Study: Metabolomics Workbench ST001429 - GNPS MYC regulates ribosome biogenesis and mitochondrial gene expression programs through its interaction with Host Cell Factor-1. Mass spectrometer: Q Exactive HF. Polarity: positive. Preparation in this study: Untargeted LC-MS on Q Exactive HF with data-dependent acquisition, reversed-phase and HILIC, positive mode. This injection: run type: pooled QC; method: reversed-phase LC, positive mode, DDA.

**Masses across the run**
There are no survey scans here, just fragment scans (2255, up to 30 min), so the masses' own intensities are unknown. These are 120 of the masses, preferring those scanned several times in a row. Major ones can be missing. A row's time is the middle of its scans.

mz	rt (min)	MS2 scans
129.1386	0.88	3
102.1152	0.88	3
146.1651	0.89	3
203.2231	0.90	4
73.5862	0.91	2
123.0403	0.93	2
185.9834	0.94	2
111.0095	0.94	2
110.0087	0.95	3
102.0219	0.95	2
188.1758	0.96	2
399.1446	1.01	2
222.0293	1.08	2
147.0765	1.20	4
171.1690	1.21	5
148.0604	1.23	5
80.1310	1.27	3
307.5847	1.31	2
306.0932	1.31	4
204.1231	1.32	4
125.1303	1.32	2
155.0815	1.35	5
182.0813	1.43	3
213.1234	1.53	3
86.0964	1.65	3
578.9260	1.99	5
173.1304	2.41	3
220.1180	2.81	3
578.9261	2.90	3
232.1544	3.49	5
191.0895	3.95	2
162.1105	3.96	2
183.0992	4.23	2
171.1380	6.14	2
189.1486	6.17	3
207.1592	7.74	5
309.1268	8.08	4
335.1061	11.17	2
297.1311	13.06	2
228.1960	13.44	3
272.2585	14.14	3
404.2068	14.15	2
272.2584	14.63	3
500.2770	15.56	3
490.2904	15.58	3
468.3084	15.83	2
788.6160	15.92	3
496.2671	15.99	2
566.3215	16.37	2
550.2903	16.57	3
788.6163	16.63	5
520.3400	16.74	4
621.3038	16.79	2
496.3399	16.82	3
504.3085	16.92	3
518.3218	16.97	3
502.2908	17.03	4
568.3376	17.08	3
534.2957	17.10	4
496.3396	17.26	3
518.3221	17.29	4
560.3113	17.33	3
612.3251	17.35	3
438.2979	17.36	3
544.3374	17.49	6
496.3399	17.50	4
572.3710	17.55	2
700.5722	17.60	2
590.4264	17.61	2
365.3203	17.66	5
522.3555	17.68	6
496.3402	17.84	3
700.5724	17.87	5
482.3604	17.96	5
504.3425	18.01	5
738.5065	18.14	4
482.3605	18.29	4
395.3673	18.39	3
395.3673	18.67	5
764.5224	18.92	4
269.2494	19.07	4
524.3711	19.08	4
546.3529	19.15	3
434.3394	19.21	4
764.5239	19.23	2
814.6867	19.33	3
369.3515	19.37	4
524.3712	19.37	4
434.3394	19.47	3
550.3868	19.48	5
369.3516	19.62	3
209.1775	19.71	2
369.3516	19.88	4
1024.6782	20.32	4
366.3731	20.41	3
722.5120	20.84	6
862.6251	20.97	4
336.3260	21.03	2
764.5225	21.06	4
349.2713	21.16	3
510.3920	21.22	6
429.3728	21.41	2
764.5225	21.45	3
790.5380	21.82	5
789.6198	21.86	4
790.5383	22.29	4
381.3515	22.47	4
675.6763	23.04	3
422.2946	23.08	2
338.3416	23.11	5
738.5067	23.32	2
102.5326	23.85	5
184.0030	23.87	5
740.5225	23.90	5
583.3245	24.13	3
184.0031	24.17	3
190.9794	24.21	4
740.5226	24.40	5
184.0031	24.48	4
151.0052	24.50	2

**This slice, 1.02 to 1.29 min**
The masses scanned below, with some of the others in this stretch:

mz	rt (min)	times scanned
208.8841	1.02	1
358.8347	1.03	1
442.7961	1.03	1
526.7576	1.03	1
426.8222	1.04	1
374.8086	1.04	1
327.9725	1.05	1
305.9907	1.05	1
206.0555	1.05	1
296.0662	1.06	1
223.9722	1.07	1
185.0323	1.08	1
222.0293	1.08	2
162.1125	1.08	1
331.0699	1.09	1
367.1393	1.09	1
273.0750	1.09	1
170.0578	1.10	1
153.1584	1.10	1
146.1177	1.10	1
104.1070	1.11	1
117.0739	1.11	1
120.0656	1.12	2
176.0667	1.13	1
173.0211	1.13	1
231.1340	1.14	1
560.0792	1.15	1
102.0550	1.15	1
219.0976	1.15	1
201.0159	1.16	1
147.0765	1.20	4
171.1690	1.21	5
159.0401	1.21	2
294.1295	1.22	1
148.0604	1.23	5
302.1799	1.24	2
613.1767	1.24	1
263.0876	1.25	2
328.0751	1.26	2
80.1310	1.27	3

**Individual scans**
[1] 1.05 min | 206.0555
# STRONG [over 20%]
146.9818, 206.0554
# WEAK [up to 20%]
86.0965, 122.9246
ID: [M+Na]+ of C5H14NO4P, probably Phosphocholine, C[N+](C)(C)CCOP(=O)([O-])O. Estimated probability 0.88. Likely class: Organic phosphoric acids and derivatives.
Possible structures for C5H14NO4P [M+Na]+ (probability):
  Phosphocholine, C[N+](C)(C)CCOP(=O)([O-])O: 0.88
  something else: 0.12
Fragment ions:
  206.0554 = C5H14NNaO4P+ (precursor)
  146.9818 = C2H5NaO4P+ loss of C3H9N
  86.0965 = C5H12N+

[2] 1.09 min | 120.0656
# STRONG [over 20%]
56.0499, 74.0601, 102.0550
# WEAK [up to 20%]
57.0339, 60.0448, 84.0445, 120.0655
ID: C4H10NO3+; most likely C4H9NO3 as [M+H]+. No structure assigned. Estimated probability 1.00. Likely class: Carboxylic acids and derivatives.
Possible structures for C4H9NO3 [M+H]+ (probability):
  threonine, CC(O)C(N)C(=O)O: 0.16
  something else: 0.84
Fragment ions:
  120.0655 = C4H10NO3+ (precursor)
  102.0550 = C4H8NO2+ loss of H2O
  84.0445 = C4H6NO+ loss of 2 H2O
  74.0601 = C3H8NO+ loss of CH2O2
  56.0499 = C3H6N+ loss of CH2O2 + H2O

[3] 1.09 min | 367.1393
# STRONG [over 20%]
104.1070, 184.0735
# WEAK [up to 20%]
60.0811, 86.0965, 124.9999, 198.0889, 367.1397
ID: Appears at about the same time as scan 1, and together they fit one molecule, C5H14NO4P, as [M+Na]+ there and [2M+H]+ here. That would make the ion C10H29N2O8P2+.
Fragment ions:
  367.1397 = C10H29N2O8P2+ (precursor)
  184.0735 = C5H15NO4P+
  104.1070 = C5H14NO+
  86.0965 = C5H12N+

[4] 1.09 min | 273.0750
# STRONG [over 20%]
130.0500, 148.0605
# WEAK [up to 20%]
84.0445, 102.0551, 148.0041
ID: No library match. Formula: undetermined. By mass alone: 148.0605 C5H10NO4+, 130.0500 C5H8NO3+, 102.0551 C4H8NO2+, 84.0445 C4H6NO+.

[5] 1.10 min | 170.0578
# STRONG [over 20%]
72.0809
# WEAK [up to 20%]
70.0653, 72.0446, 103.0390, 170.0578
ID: C4H13NO4P+; most likely C4H12NO4P as [M+H]+. No structure assigned. Estimated probability 0.75. Likely class: Organic phosphoric acids and derivatives.
Possible structures for C4H12NO4P [M+H]+ (probability):
  Demanyl phosphate, CN(C)CCOP(=O)(O)O: 0.35
  2-(ethylamino)ethyl dihydrogen phosphate, CCNCCOP(=O)(O)O: 0.24
  something else: 0.41
Fragment ions:
  170.0578 = C4H13NO4P+ (precursor)
  72.0809 = C4H10N+ loss of H3PO4

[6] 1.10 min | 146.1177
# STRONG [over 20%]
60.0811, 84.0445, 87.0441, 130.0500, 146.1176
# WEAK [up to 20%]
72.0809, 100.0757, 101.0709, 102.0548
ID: Composition C7H16NO2+; not identified further. Estimated probability 1.00.
Fragment ions:
  146.1176 = C7H16NO2+ (precursor)
  87.0441 = C4H7O2+ loss of C3H9N
  84.0445 = C4H6NO+
  60.0811 = C3H10N+ loss of C4H6O2

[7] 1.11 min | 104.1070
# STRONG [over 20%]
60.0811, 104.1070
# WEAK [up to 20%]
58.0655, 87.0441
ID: [M]+ of C5H14NO; best candidate, uncertain: Choline, C[N+](C)(C)CCO. Estimated probability 0.62. Likely class: Organonitrogen compounds.
Possible structures for C5H14NO [M]+ (probability):
  Choline, C[N+](C)(C)CCO: 0.62
  something else: 0.38
Fragment ions:
  104.1070 = C5H14NO+ (precursor)
  60.0811 = C3H10N+ loss of C2H4O
  58.0655 = C3H8N+ loss of C2H6O

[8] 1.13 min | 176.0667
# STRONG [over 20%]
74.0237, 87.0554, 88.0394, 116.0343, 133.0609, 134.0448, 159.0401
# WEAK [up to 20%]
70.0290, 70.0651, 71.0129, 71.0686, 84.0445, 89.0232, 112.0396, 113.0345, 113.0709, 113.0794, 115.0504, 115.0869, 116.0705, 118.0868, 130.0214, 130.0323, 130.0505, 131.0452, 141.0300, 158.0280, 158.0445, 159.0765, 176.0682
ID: C5H10N3O4+; most likely C5H9N3O4 as [M+H]+. No structure assigned. Estimated probability 0.97. Likely class: Carboxylic acids and derivatives.
Possible structures for C5H9N3O4 [M+H]+ (probability):
  4-amino-2-(carbamoylamino)-4-oxobutanoic acid, NC(=O)CC(NC(N)=O)C(=O)O: 0.43
  2-amino-4-(carbamoylamino)-4-oxobutanoic acid, NC(=O)NC(=O)CC(N)C(=O)O: 0.27
  something else: 0.30
Fragment ions:
  176.0682 = C5H10N3O4+ (precursor)
  159.0401 = C5H7N2O4+ loss of NH3
  134.0448 = C4H8NO4+ loss of CH2N2
  133.0609 = C4H9N2O3+ loss of HNCO
  131.0452 = C4H7N2O3+ loss of CH3NO
  116.0343 = C4H6NO3+ loss of CH4N2O
  88.0394 = C3H6NO2+ loss of C2H4N2O2
  87.0554 = C3H7N2O+ loss of C2H3NO3
  84.0445 = C4H6NO+ loss of CH4N2O3
  74.0237 = C2H4NO2+
  70.0651 = C4H8N+

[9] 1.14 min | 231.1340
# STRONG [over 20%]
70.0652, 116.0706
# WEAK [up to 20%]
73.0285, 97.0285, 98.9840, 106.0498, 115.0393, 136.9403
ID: Composition C10H19N2O4+; not identified further. Estimated probability 1.00.
Fragment ions:
  116.0706 = C5H10NO2+
  97.0285 = C5H5O2+
  70.0652 = C4H8N+

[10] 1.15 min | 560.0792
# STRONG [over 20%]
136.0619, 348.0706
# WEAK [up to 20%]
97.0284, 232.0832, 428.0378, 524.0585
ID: Adenosine 5'-diphosphoribose, Nc1ncnc2c1ncn2C1OC(COP(=O)(O)OP(=O)(O)OCC(O)C(O)C(O)C=O)C(O)C1O or a close isomer (C15H23N5O14P2, [M+H]+). Estimated probability 1.00. Likely class: Purine nucleotides.
Possible structures for C15H23N5O14P2 [M+H]+ (probability):
  Adenosine 5'-diphosphoribose, Nc1ncnc2c1ncn2C1OC(COP(=O)(O)OP(=O)(O)OCC2OC(O)C(O)C2O)C(O)C1O: 0.13
  something else: 0.87
Fragment ions:
  428.0378 = C10H16N5O10P2+
  348.0706 = C10H15N5O7P+
  136.0619 = C5H6N5+
  97.0284 = C5H5O2+

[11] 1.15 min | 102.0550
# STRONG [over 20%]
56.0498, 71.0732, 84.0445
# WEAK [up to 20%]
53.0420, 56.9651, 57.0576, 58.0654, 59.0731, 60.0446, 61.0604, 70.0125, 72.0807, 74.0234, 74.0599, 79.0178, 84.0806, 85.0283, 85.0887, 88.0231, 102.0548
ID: Appears at about the same time as scan 2, and the two masses fit one molecule, C4H9NO3, as [M+H]+ there and [M+H-H2O]+ here. That would make the ion C4H8NO2+.
Fragment ions:
  102.0548 = C4H8NO2+ (precursor)
  85.0283 = C4H5O2+ loss of NH3
  84.0445 = C4H6NO+ loss of H2O
  74.0599 = C3H8NO+ loss of CO
  74.0234 = C2H4NO2+ loss of C2H4
  60.0446 = C2H6NO+ loss of C2H2O
  58.0654 = C3H8N+ loss of CO2
  56.0498 = C3H6N+ loss of CH2O2

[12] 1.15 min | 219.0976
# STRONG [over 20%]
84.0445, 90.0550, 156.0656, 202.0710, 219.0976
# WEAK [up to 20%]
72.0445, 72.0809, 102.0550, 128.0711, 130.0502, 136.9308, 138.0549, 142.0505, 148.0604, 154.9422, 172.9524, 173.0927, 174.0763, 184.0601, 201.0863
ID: [M+H]+ of C8H14N2O5, probably gamma-glutamyl-beta-alanine, NC(CCC(=O)NCCC(=O)O)C(=O)O. Estimated probability 0.77. Likely class: Carboxylic acids and derivatives.
Possible structures for C8H14N2O5 [M+H]+ (probability):
  gamma-glutamyl-beta-alanine, NC(CCC(=O)NCCC(=O)O)C(=O)O: 0.77
  CC(NC(=O)CCC(N)C(=O)O)C(=O)O: 0.04
  something else: 0.19
Fragment ions:
  219.0976 = C8H15N2O5+ (precursor)
  202.0710 = C8H12NO5+ loss of NH3
  184.0601 = C8H10NO4+ loss of H2O + NH3
  174.0763 = C7H12NO4+ loss of CH3NO
  173.0927 = C7H13N2O3+ loss of CH2O2
  156.0656 = C7H10NO3+ loss of CH5NO2
  148.0604 = C5H10NO4+ loss of C3H5NO
  142.0505 = C6H8NO3+ loss of C2H7NO2
  130.0502 = C5H8NO3+ loss of C3H7NO2
  102.0550 = C4H8NO2+
  90.0550 = C3H8NO2+
  84.0445 = C4H6NO+
  72.0445 = C3H6NO+

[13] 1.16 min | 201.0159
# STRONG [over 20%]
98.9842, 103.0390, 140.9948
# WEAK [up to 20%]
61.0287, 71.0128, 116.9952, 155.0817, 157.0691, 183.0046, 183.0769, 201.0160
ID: C4H10O7P+; most likely C4H9O7P as [M+H]+. No structure assigned. Estimated probability 0.99.
Possible structures for C4H9O7P [M+H]+ (probability):
  COC(=O)C(O)COP(=O)(O)O (in silico): 0.20
  Erythrose 4-phosphate, O=CC(O)C(O)COP(=O)(O)O: 0.08
  something else: 0.72
Fragment ions:
  201.0160 = C4H10O7P+ (precursor)
  140.9948 = C2H6O5P+ loss of C2H4O2
  103.0390 = C4H7O3+ loss of H3PO4
  98.9842 = H4O4P+
  71.0128 = C3H3O2+
  61.0287 = C2H5O2+

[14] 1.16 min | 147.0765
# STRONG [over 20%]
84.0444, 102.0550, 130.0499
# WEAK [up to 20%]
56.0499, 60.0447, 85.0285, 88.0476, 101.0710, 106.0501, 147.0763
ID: [M+H]+ of Glutamine (C5H10N2O3); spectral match. N=C(O)CCC(N)C(=O)O Stereochemistry is not determined. Compound class: Organic acids and derivatives > Carboxylic acids and derivatives.
Fragment ions:
  147.0763 = C5H11N2O3+ (precursor)
  130.0499 = C5H8NO3+ loss of NH3
  102.0550 = C4H8NO2+ loss of CH3NO
  101.0710 = C4H9N2O+ loss of CH2O2
  85.0285 = C4H5O2+ loss of CH6N2O
  84.0444 = C4H6NO+ loss of CH5NO2
  56.0499 = C3H6N+ loss of C2H5NO3

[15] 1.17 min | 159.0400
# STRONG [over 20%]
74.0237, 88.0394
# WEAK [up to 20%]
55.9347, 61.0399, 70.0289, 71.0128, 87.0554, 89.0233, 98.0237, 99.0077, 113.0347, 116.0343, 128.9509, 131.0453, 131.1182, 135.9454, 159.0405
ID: Appears at about the same time as scan 8, and the two masses fit one molecule, C5H9N3O4, as [M+H]+ there and [M+H-NH3]+ here. From this scan alone: Level 2: Dihydroorotic acid | C5H6N2O4 | [M+H]+ | OC(=O)C1CC(=O)NC(=O)N1. Class: Carboxylic acids and derivatives.
Fragment ions:
  159.0405 = C5H7N2O4+ (precursor)
  131.0453 = C4H7N2O3+ loss of CO
  116.0343 = C4H6NO3+ loss of HNCO
  113.0347 = C4H5N2O2+ loss of CH2O2
  99.0077 = C4H3O3+ loss of CH4N2O
  98.0237 = C4H4NO2+ loss of CH3NO2
  89.0233 = C3H5O3+ loss of C2H2N2O
  88.0394 = C3H6NO2+ loss of C2HNO2
  87.0554 = C3H7N2O+ loss of C2O3
  74.0237 = C2H4NO2+ loss of C3H3NO2
  71.0128 = C3H3O2+ loss of C2H4N2O2
  70.0289 = C3H4NO+ loss of C2H3NO3

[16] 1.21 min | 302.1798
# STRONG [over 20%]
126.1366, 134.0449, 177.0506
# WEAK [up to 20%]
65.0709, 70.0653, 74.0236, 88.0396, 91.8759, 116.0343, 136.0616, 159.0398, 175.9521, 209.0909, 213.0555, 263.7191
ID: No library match. Formula: undetermined. By mass alone: 116.0343 C4H6NO3+, 88.0396 C3H6NO2+.

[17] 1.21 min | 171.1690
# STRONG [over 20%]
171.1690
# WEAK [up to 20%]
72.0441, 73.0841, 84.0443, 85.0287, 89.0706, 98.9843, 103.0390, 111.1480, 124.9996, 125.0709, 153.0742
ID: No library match. Formula: undetermined. Precursor loses C2H4O2 to 111.1480.

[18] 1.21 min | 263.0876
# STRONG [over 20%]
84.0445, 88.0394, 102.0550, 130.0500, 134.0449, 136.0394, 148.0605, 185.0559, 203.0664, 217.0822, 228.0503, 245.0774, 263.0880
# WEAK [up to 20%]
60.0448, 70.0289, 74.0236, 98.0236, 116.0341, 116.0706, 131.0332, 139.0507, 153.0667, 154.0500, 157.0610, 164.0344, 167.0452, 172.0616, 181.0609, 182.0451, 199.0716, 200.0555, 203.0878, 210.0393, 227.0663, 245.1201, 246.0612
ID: Composition C9H15N2O7+; not identified further. Estimated probability 1.00. Likely class: Carboxylic acids and derivatives.
Fragment ions:
  263.0880 = C9H15N2O7+ (precursor)
  245.0774 = C9H13N2O6+ loss of H2O
  228.0503 = C9H10NO6+ loss of H2O + NH3
  227.0663 = C9H11N2O5+ loss of 2 H2O
  217.0822 = C8H13N2O5+ loss of CH2O2
  203.0664 = C7H11N2O5+ loss of C2H4O2
  200.0555 = C8H10NO5+ loss of CH5NO2
  199.0716 = C8H11N2O4+ loss of CH2O2 + H2O
  185.0559 = C7H9N2O4+ loss of C2H6O3
  182.0451 = C8H8NO4+
  181.0609 = C8H9N2O3+
  167.0452 = C7H7N2O3+
  164.0344 = C8H6NO3+
  157.0610 = C6H9N2O3+
  148.0605 = C5H10NO4+
  139.0507 = C6H7N2O2+
  136.0394 = C7H6NO2+
  134.0449 = C4H8NO4+
  130.0500 = C5H8NO3+
  116.0341 = C4H6NO3+
  102.0550 = C4H8NO2+
  98.0236 = C4H4NO2+
  88.0394 = C3H6NO2+
  84.0445 = C4H6NO+
  70.0289 = C3H4NO+
  60.0448 = C2H6NO+

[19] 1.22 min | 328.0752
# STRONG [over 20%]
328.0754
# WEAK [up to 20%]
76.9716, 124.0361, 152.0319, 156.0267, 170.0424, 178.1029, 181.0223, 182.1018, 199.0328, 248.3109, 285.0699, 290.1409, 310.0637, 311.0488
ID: C10H15N3NaO8+; most likely C10H15N3O8 as [M+Na]+. No structure assigned. Estimated probability 0.99.
Possible structures for C10H15N3O8 [M+Na]+ (probability):
  NC(=O)NC(CC(=O)O)C(=O)NC(CCC(=O)O)C(=O)O (in silico): 0.23
  something else: 0.77
Fragment ions:
  328.0754 = C10H15N3NaO8+ (precursor)
  311.0488 = C10H12N2NaO8+ loss of NH3
  285.0699 = C9H14N2NaO7+ loss of HNCO
  199.0328 = C5H8N2NaO5+
  181.0223 = C5H6N2NaO4+
  170.0424 = C5H9NNaO4+
  156.0267 = C4H7NNaO4+
  152.0319 = C5H7NNaO3+

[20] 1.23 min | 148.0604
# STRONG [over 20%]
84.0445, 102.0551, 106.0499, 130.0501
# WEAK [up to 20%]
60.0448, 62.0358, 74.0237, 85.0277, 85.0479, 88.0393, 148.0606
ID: Composition C5H10NO4+; not identified further. Estimated probability 1.00. Likely class: Carboxylic acids and derivatives.
Fragment ions:
  148.0606 = C5H10NO4+ (precursor)
  130.0501 = C5H8NO3+ loss of H2O
  106.0499 = C3H8NO3+ loss of C2H2O
  102.0551 = C4H8NO2+ loss of CH2O2
  88.0393 = C3H6NO2+ loss of C2H4O2
  84.0445 = C4H6NO+ loss of CH2O2 + H2O
  60.0448 = C2H6NO+ loss of C3H4O3

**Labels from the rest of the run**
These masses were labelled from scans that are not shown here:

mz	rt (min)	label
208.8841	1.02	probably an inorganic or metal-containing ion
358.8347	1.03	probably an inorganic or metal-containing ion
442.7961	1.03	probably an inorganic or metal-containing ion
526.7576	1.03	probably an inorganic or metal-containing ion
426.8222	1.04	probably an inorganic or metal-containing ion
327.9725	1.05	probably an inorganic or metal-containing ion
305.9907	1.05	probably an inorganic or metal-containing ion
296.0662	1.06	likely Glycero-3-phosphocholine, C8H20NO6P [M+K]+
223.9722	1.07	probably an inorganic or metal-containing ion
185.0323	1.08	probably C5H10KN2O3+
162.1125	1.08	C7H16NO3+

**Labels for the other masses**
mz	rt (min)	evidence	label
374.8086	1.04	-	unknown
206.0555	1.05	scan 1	likely Phosphocholine, C5H14NO4P [M+Na]+
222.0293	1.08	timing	probably [M+K]+ of the molecule that gives 206.0555 (likely Phosphocholine)
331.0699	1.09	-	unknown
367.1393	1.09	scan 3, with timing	probably [2M+H]+ of the molecule that gives 206.0555 (likely Phosphocholine)
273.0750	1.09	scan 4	unknown
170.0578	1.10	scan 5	probably C4H12NO4P [M+H]+
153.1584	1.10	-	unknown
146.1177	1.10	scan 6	C7H16NO2+
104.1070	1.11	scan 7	tentatively Choline, C5H14NO [M]+
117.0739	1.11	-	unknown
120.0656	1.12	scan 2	probably C4H9NO3 [M+H]+
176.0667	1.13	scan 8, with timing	probably [M+NH4]+ of the molecule that gives 159.0401 (putatively Dihydroorotic acid)
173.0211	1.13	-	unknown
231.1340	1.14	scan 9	C10H19N2O4+
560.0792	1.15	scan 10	Adenosine 5'-diphosphoribose or an isomer, C15H23N5O14P2 [M+H]+
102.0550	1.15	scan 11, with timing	probably [M+H-H2O]+ of the molecule that gives 120.0656 (C4H9NO3)
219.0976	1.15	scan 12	likely gamma-glutamyl-beta-alanine, C8H14N2O5 [M+H]+
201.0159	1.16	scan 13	probably C4H9O7P [M+H]+
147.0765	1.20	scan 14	putatively Glutamine, C5H10N2O3 [M+H]+
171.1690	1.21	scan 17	unknown
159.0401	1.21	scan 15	putatively Dihydroorotic acid, C5H6N2O4 [M+H]+
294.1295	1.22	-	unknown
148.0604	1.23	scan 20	C5H10NO4+
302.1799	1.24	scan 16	unknown
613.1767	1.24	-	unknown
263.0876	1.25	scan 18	C9H15N2O7+
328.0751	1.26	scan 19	probably C10H15N3O8 [M+Na]+
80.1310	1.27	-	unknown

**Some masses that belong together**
- At 1.05 min, 3 masses probably come from one molecule, likely Phosphocholine (C5H14NO4P): 206.0555 [M+Na]+, 222.0293 [M+K]+ and 367.1393 [2M+H]+.
- At 1.12 min, 2 masses probably come from one molecule, C4H9NO3: 120.0656 [M+H]+ and 102.0550 [M+H-H2O]+.
- At 1.21 min, 2 masses probably come from one molecule, putatively Dihydroorotic acid (C5H6N2O4): 159.0401 [M+H]+ and 176.0667 [M+NH4]+.